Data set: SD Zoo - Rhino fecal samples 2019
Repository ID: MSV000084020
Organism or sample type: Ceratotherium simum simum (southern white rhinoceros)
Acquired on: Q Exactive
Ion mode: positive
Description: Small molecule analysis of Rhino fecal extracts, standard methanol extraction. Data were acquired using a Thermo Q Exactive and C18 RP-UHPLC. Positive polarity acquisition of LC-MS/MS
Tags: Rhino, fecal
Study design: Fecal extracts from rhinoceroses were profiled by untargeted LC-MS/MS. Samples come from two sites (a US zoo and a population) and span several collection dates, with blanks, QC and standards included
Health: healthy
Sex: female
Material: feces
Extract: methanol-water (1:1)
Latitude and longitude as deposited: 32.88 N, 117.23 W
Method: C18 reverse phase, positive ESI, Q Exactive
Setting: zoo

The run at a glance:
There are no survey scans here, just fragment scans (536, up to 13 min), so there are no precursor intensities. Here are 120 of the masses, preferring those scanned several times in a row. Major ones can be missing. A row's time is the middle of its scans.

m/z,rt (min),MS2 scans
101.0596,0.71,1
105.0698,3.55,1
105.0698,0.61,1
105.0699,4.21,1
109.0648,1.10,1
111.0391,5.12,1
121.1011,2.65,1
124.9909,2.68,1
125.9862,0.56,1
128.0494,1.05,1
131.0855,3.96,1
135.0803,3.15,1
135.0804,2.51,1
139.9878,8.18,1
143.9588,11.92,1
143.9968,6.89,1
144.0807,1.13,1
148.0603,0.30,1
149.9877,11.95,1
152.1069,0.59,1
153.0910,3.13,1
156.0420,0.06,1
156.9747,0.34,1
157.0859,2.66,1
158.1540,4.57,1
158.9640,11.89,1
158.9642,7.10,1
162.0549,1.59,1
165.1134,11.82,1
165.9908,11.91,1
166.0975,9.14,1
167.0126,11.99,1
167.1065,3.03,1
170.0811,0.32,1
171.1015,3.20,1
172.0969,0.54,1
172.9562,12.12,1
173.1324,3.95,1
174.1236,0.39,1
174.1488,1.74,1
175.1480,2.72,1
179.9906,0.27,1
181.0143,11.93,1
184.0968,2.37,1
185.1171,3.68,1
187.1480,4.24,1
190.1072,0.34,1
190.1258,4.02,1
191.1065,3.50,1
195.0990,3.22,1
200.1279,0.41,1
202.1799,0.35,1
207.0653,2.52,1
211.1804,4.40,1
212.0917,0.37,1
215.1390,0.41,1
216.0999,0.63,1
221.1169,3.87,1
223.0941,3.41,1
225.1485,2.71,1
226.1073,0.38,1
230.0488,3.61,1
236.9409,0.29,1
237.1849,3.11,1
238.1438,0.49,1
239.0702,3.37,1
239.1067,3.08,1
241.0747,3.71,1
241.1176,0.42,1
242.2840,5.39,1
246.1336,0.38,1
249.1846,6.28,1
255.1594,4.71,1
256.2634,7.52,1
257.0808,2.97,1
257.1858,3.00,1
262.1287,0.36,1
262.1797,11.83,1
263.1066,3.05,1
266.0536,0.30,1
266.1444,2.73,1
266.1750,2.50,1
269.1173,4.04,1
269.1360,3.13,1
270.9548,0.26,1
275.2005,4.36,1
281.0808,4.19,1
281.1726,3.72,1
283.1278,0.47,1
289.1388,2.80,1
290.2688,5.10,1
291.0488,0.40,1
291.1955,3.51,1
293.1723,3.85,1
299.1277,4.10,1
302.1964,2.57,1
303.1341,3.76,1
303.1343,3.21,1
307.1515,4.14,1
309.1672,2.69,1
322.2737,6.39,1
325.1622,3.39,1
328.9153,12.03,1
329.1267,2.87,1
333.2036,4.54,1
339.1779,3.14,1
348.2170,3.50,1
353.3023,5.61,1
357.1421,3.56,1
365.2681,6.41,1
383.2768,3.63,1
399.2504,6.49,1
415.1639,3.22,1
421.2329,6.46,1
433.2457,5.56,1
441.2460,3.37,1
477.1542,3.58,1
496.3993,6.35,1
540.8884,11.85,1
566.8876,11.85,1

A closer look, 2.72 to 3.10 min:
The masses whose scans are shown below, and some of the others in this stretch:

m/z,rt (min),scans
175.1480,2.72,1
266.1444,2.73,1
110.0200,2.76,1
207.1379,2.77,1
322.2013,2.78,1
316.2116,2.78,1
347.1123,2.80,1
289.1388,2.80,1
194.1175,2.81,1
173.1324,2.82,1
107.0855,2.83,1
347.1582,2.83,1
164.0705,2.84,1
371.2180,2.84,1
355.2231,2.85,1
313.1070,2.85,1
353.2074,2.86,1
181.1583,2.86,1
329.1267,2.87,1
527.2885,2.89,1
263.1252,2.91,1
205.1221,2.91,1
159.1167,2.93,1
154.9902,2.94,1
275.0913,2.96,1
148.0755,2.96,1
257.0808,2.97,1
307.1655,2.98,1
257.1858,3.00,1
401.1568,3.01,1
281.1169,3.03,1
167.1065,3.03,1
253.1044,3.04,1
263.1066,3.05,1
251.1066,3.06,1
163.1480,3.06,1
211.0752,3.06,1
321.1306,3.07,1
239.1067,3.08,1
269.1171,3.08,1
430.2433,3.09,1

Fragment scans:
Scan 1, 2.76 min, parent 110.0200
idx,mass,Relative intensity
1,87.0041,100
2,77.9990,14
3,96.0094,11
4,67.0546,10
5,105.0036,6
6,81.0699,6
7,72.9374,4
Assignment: Likely inorganic or metal-containing ion. A better scan would help confirm this. (p = 0.90)

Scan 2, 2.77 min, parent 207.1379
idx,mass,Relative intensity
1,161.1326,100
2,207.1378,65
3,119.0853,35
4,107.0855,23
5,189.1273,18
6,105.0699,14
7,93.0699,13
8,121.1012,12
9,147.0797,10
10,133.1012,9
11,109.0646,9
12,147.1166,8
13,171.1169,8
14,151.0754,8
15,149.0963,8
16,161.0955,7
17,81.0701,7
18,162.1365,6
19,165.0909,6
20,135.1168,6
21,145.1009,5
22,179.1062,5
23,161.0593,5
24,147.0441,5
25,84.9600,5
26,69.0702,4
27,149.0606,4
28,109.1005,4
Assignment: The ion is C13H19O2+. (p = 1.00).
Assigned peaks:
- 69.0702 C5H9+
- 81.0701 C6H9+
- 93.0699 C7H9+
- 105.0699 C8H9+
- 107.0855 C8H11+
- 109.0646 C7H9O+
- 109.1005 C8H13+
- 119.0853 C9H11+
- 121.1012 C9H13+
- 133.1012 C10H13+
- 135.1168 C10H15+
- 145.1009 C11H13+
- 147.0797 C10H11O+
- 147.1166 C11H15+
- 149.0606 C9H9O2+
- 149.0963 C10H13O+
- 151.0754 C9H11O2+
- 161.0955 C11H13O+
- 161.1326 C12H17+
- 165.0909 C10H13O2+
- 171.1169 C13H15+
- 179.1062 C11H15O2+
- 189.1273 C13H17O+
- 207.1378 C13H19O2+ (precursor)

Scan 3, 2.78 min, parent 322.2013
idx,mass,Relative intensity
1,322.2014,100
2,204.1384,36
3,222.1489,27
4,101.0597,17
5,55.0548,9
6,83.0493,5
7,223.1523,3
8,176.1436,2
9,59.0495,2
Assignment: The ion is C18H28NO4+. (p = 1.00).
Assigned peaks:
- 55.0548 C4H7+
- 59.0495 C3H7O+
- 83.0493 C5H7O+
- 101.0597 C5H9O2+
- 176.1436 C12H18N+
- 204.1384 C13H18NO+
- 222.1489 C13H20NO2+
- 322.2014 C18H28NO4+ (precursor)

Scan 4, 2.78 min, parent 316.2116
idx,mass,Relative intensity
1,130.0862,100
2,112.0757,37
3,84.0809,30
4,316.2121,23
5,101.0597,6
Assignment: C16H30NO5+; most likely C16H29NO5 as [M+H]+. No structure assigned. (p = 0.73).
Assigned peaks:
- 84.0809 C5H10N+
- 101.0597 C5H9O2+
- 112.0757 C6H10NO+
- 130.0862 C6H12NO2+
- 316.2121 C16H30NO5+ (precursor)

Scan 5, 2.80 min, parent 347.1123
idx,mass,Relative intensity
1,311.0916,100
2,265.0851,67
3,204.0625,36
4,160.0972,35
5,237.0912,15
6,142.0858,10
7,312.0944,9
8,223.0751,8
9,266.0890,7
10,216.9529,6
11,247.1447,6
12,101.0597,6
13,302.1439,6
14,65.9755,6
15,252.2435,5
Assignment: C18H19O7+; most likely C18H18O7 as [M+H]+. No structure assigned. (p = 0.85).
Structure candidates for C18H18O7 [M+H]+, most likely first:
- Icacenone, O=C1CC2C(CC3OC(=O)C4C3C23COC4(O)C(O)C3)c2occc21, p=0.10
- O=C1OCC(C(O)c2ccc(O)c(O)c2)C1Cc1ccc(O)c(O)c1, p=0.06
- O=C(O)CCCC1=C(CCCC(=O)O)C(=O)c2c(O)cccc2C1=O, p=0.03
- something else, p=0.81
Assigned peaks:
- 101.0597 C5H9O2+
- 223.0751 C15H11O2+
- 237.0912 C16H13O2+
- 265.0851 C17H13O3+
- 311.0916 C18H15O5+

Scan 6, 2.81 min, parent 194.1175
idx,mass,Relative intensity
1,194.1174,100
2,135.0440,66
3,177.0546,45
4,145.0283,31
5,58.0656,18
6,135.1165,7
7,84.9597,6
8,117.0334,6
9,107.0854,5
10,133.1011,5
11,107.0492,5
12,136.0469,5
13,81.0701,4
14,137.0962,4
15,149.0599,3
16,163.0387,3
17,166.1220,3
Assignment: Ion formula probably C11H16NO2+. (p = 0.79).
Structure candidates for C11H16NO2 [M]+, most likely first:
- (4-carboxyphenyl)methyl-trimethylazanium, C[N+](C)(C)Cc1ccc(C(=O)O)cc1, p=0.16
- something else, p=0.84
Assigned peaks:
- 58.0656 C3H8N+
- 81.0701 C6H9+
- 107.0492 C7H7O+
- 107.0854 C8H11+
- 117.0334 C8H5O+
- 133.1011 C10H13+
- 135.0440 C8H7O2+
- 135.1165 C10H15+
- 137.0962 C9H13O+
- 149.0599 C9H9O2+
- 166.1220 C10H16NO+
- 194.1174 C11H16NO2+ (precursor)

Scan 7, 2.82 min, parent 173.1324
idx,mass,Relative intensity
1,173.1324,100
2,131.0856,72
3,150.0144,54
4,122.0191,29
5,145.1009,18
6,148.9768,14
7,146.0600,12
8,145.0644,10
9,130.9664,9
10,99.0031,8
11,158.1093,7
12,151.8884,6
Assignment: The ion is C13H17+.

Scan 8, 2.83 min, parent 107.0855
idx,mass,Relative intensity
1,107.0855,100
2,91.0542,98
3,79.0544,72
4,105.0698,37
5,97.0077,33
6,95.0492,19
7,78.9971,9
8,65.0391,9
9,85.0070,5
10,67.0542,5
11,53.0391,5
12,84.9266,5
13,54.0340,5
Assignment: The ion is C8H11+. (p = 1.00).
Structure candidates for C8H12O [M+H-H2O]+, most likely first:
- 2,5-dimethylcyclohexa-2,4-dien-1-ol, CC1=CC=C(C)C(O)C1, p=0.07
- 1,5-dimethylcyclohexa-2,4-dien-1-ol, CC1=CC=CC(C)(O)C1, p=0.06
- 1,4-dimethylcyclohexa-2,4-dien-1-ol, CC1=CCC(C)(O)C=C1, p=0.05
- something else, p=0.82
Assigned peaks:
- 53.0391 C4H5+
- 65.0391 C5H5+
- 67.0542 C5H7+
- 79.0544 C6H7+
- 91.0542 C7H7+
- 107.0855 C8H11+ (precursor)

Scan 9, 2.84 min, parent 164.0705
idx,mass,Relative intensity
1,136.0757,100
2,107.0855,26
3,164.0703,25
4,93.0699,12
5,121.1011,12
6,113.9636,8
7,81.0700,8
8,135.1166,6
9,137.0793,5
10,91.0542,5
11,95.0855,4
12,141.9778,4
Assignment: The ion is C9H10NO2+. (p = 0.98).
Structure candidates for C9H11NO3 [M+H-H2O]+, most likely first:
- Tyrosine, NC(Cc1ccc(O)cc1)C(=O)O, p=0.15
- 2-(2-imino-6-oxocyclohexylidene)propanoic acid, CC(C(=O)O)=C1C(=N)CCCC1=O, p=0.05
- CC(=O)c1c(CO)cnc(C)c1O, p=0.04
- 3-Hydroxyphenylalanine, NC(Cc1cccc(O)c1)C(=O)O, p=0.03
- something else, p=0.73
Assigned peaks:
- 81.0700 C6H9+
- 91.0542 C7H7+
- 93.0699 C7H9+
- 136.0757 C8H10NO+
- 164.0703 C9H10NO2+ (precursor)

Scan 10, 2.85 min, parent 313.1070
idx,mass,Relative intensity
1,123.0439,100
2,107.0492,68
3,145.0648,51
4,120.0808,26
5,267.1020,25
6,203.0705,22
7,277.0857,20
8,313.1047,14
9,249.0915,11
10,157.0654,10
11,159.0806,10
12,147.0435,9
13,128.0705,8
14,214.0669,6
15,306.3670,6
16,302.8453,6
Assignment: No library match. No formula scored well. Mass differences fit 2 H2O to 277.0857, CH2O2 to 267.1020, CH2O2 + H2O to 249.0915. Fragments with one fitting formula: 128.0705 C6H10NO2+, 123.0439 C7H7O2+, 120.0808 C8H10N+, 107.0492 C7H7O+. Often a marker: 120.0808 (phenylalanine immonium); isomers are possible.

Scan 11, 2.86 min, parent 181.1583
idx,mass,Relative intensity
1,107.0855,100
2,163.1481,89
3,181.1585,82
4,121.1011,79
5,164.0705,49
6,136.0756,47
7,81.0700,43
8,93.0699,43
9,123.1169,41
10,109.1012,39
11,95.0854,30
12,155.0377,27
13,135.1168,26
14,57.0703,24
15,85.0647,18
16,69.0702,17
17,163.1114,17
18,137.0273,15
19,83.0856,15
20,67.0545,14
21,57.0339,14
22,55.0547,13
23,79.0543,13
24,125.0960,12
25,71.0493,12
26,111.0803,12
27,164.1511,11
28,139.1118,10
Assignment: C12H21O+; most likely C12H20O as [M+H]+. No structure assigned. (p = 0.87).
Assigned peaks:
- 55.0547 C4H7+
- 57.0339 C3H5O+
- 57.0703 C4H9+
- 67.0545 C5H7+
- 69.0702 C5H9+
- 71.0493 C4H7O+
- 79.0543 C6H7+
- 81.0700 C6H9+
- 83.0856 C6H11+
- 85.0647 C5H9O+
- 93.0699 C7H9+
- 95.0854 C7H11+
- 107.0855 C8H11+
- 109.1012 C8H13+
- 111.0803 C7H11O+
- 121.1011 C9H13+
- 123.1169 C9H15+
- 125.0960 C8H13O+
- 135.1168 C10H15+
- 139.1118 C9H15O+
- 163.1481 C12H19+
- 181.1585 C12H21O+ (precursor)

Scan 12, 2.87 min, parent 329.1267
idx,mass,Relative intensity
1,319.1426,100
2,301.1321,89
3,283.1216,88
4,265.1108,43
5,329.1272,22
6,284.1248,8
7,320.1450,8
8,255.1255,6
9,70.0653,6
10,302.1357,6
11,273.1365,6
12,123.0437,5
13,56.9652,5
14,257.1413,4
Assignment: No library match. No formula scored well. Mass differences fit CO to 301.1321, CH2O2 to 283.1216, CH2O2 + H2O to 265.1108. Fragments with one fitting formula: 123.0437 C7H7O2+, 70.0653 C4H8N+.

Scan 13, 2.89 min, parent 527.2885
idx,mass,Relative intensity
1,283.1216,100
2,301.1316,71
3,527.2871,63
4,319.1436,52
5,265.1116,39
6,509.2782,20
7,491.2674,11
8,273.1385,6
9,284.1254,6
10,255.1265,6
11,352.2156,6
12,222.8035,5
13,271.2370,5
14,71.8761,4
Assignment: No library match. No formula scored well. Mass differences fit H2O to 509.2782, 2 H2O to 491.2674.

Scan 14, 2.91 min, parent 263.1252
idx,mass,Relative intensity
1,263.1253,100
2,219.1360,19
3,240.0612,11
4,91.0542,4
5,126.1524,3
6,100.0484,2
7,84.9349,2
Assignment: C13H20NaO4+; most likely C13H20O4 as [M+Na]+. No structure assigned. (p = 0.76).
Assigned peaks:
- 91.0542 C7H7+
- 219.1360 C12H20NaO2+
- 263.1253 C13H20NaO4+ (precursor)

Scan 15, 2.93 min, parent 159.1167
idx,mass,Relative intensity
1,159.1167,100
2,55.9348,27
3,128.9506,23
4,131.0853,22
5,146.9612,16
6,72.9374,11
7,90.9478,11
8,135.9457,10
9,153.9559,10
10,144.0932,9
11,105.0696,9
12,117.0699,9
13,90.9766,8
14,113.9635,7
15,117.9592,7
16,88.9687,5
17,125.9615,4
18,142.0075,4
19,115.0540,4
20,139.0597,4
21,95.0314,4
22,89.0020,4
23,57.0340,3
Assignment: The ion is C12H15+. A better scan would help confirm this.

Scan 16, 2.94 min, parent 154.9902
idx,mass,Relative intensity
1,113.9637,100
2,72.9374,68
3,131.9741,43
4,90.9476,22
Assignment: Likely inorganic or metal-containing ion. (p = 0.80)

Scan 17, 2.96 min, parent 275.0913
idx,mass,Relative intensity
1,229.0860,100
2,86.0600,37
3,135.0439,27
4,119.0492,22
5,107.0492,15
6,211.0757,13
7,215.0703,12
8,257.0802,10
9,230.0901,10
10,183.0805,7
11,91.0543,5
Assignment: C15H15O5+; most likely C15H14O5 as [M+H]+. No structure assigned. (p = 0.99).
Assigned peaks:
- 91.0543 C7H7+
- 107.0492 C7H7O+
- 119.0492 C8H7O+
- 135.0439 C8H7O2+
- 183.0805 C13H11O+
- 211.0757 C14H11O2+
- 215.0703 C13H11O3+
- 229.0860 C14H13O3+
- 257.0802 C15H13O4+

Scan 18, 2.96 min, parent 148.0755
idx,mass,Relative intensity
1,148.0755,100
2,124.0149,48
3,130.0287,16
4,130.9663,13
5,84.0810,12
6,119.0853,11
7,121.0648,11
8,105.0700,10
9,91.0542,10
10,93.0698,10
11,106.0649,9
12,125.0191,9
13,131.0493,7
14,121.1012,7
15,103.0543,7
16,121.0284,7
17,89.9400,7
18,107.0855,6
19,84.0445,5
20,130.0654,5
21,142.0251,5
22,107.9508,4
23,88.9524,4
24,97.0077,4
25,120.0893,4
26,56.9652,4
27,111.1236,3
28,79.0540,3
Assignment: Ion formula probably C9H10NO+.

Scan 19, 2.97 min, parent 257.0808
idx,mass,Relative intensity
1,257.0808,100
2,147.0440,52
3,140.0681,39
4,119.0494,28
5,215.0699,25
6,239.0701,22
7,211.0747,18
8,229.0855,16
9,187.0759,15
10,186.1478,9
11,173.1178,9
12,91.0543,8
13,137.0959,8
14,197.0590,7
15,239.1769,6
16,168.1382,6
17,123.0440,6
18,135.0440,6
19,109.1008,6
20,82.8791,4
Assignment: Elutes with scan 17, and the two masses fit one molecule, C15H14O5, as [M+H]+ there and [M+H-H2O]+ here. The ion is then C15H13O4+.
Assigned peaks:
- 91.0543 C7H7+
- 119.0494 C8H7O+
- 123.0440 C7H7O2+
- 135.0440 C8H7O2+
- 147.0440 C9H7O2+
- 187.0759 C12H11O2+
- 197.0590 C13H9O2+
- 211.0747 C14H11O2+
- 215.0699 C13H11O3+
- 229.0855 C14H13O3+
- 239.0701 C15H11O3+
- 257.0808 C15H13O4+ (precursor)

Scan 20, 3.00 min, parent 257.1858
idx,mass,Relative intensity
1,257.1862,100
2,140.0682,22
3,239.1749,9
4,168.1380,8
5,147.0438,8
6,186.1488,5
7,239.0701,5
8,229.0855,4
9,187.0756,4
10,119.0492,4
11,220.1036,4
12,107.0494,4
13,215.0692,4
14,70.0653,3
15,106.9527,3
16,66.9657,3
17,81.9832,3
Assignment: Ion formula probably C13H25N2O3+. A better scan would help confirm this.

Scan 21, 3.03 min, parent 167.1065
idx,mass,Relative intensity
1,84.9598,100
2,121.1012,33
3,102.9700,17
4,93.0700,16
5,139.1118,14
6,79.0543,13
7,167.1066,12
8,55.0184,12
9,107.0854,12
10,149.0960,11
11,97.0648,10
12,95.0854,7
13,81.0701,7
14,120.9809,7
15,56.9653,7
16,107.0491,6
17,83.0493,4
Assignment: The ion is C10H15O2+.

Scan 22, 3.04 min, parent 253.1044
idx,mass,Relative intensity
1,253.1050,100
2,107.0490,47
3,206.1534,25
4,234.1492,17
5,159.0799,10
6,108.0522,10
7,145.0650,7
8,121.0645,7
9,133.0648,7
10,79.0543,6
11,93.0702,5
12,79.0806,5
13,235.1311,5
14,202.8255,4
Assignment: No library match. No formula scored well. Fragments with one fitting formula: 93.0702 C7H9+, 79.0543 C6H7+.

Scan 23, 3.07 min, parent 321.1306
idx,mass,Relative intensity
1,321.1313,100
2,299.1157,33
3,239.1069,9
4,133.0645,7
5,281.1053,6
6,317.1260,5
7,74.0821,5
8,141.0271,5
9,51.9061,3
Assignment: Ion formula probably C15H22NaO6+. This ion alone may not settle the call.

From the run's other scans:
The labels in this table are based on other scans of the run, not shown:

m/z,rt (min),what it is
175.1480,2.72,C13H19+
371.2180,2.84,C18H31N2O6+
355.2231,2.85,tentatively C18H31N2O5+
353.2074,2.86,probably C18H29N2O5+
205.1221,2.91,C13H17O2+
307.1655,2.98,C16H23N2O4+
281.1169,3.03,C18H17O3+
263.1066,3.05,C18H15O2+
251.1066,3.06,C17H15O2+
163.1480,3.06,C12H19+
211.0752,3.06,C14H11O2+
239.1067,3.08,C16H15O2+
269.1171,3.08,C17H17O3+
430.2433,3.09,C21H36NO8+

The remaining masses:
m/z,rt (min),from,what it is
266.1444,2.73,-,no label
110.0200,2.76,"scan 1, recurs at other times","probably an inorganic or metal-containing ion (perhaps background, or a peak's tail)"
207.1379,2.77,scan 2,C13H19O2+
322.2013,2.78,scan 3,C18H28NO4+
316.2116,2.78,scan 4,probably C16H29NO5 [M+H]+
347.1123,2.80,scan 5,probably C18H18O7 [M+H]+
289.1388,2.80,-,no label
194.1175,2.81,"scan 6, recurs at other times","tentatively C11H16NO2+ (perhaps background, or a peak's tail)"
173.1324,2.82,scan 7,probably C13H17+
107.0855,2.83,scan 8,C8H11+
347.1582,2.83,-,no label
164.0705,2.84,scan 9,C9H10NO2+
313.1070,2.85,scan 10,no label
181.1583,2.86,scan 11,probably C12H20O [M+H]+
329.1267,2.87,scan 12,no label
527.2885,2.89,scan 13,no label
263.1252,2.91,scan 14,probably C13H20O4 [M+Na]+
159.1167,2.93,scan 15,probably C12H15+
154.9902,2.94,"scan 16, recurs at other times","probably an inorganic or metal-containing ion (perhaps background, or a peak's tail)"
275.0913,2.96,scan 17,probably C15H14O5 [M+H]+
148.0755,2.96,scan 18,tentatively C9H10NO+
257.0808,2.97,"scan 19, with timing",probably [M+H-H2O]+ of the molecule that gives 275.0913 (C15H14O5)
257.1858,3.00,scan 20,tentatively C13H25N2O3+
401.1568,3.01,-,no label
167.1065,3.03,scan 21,probably C10H15O2+
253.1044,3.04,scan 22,no label
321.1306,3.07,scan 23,tentatively C15H22NaO6+

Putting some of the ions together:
- At 2.96 min, 2 masses probably come from one molecule, C15H14O5: 275.0913 [M+H]+ and 257.0808 [M+H-H2O]+.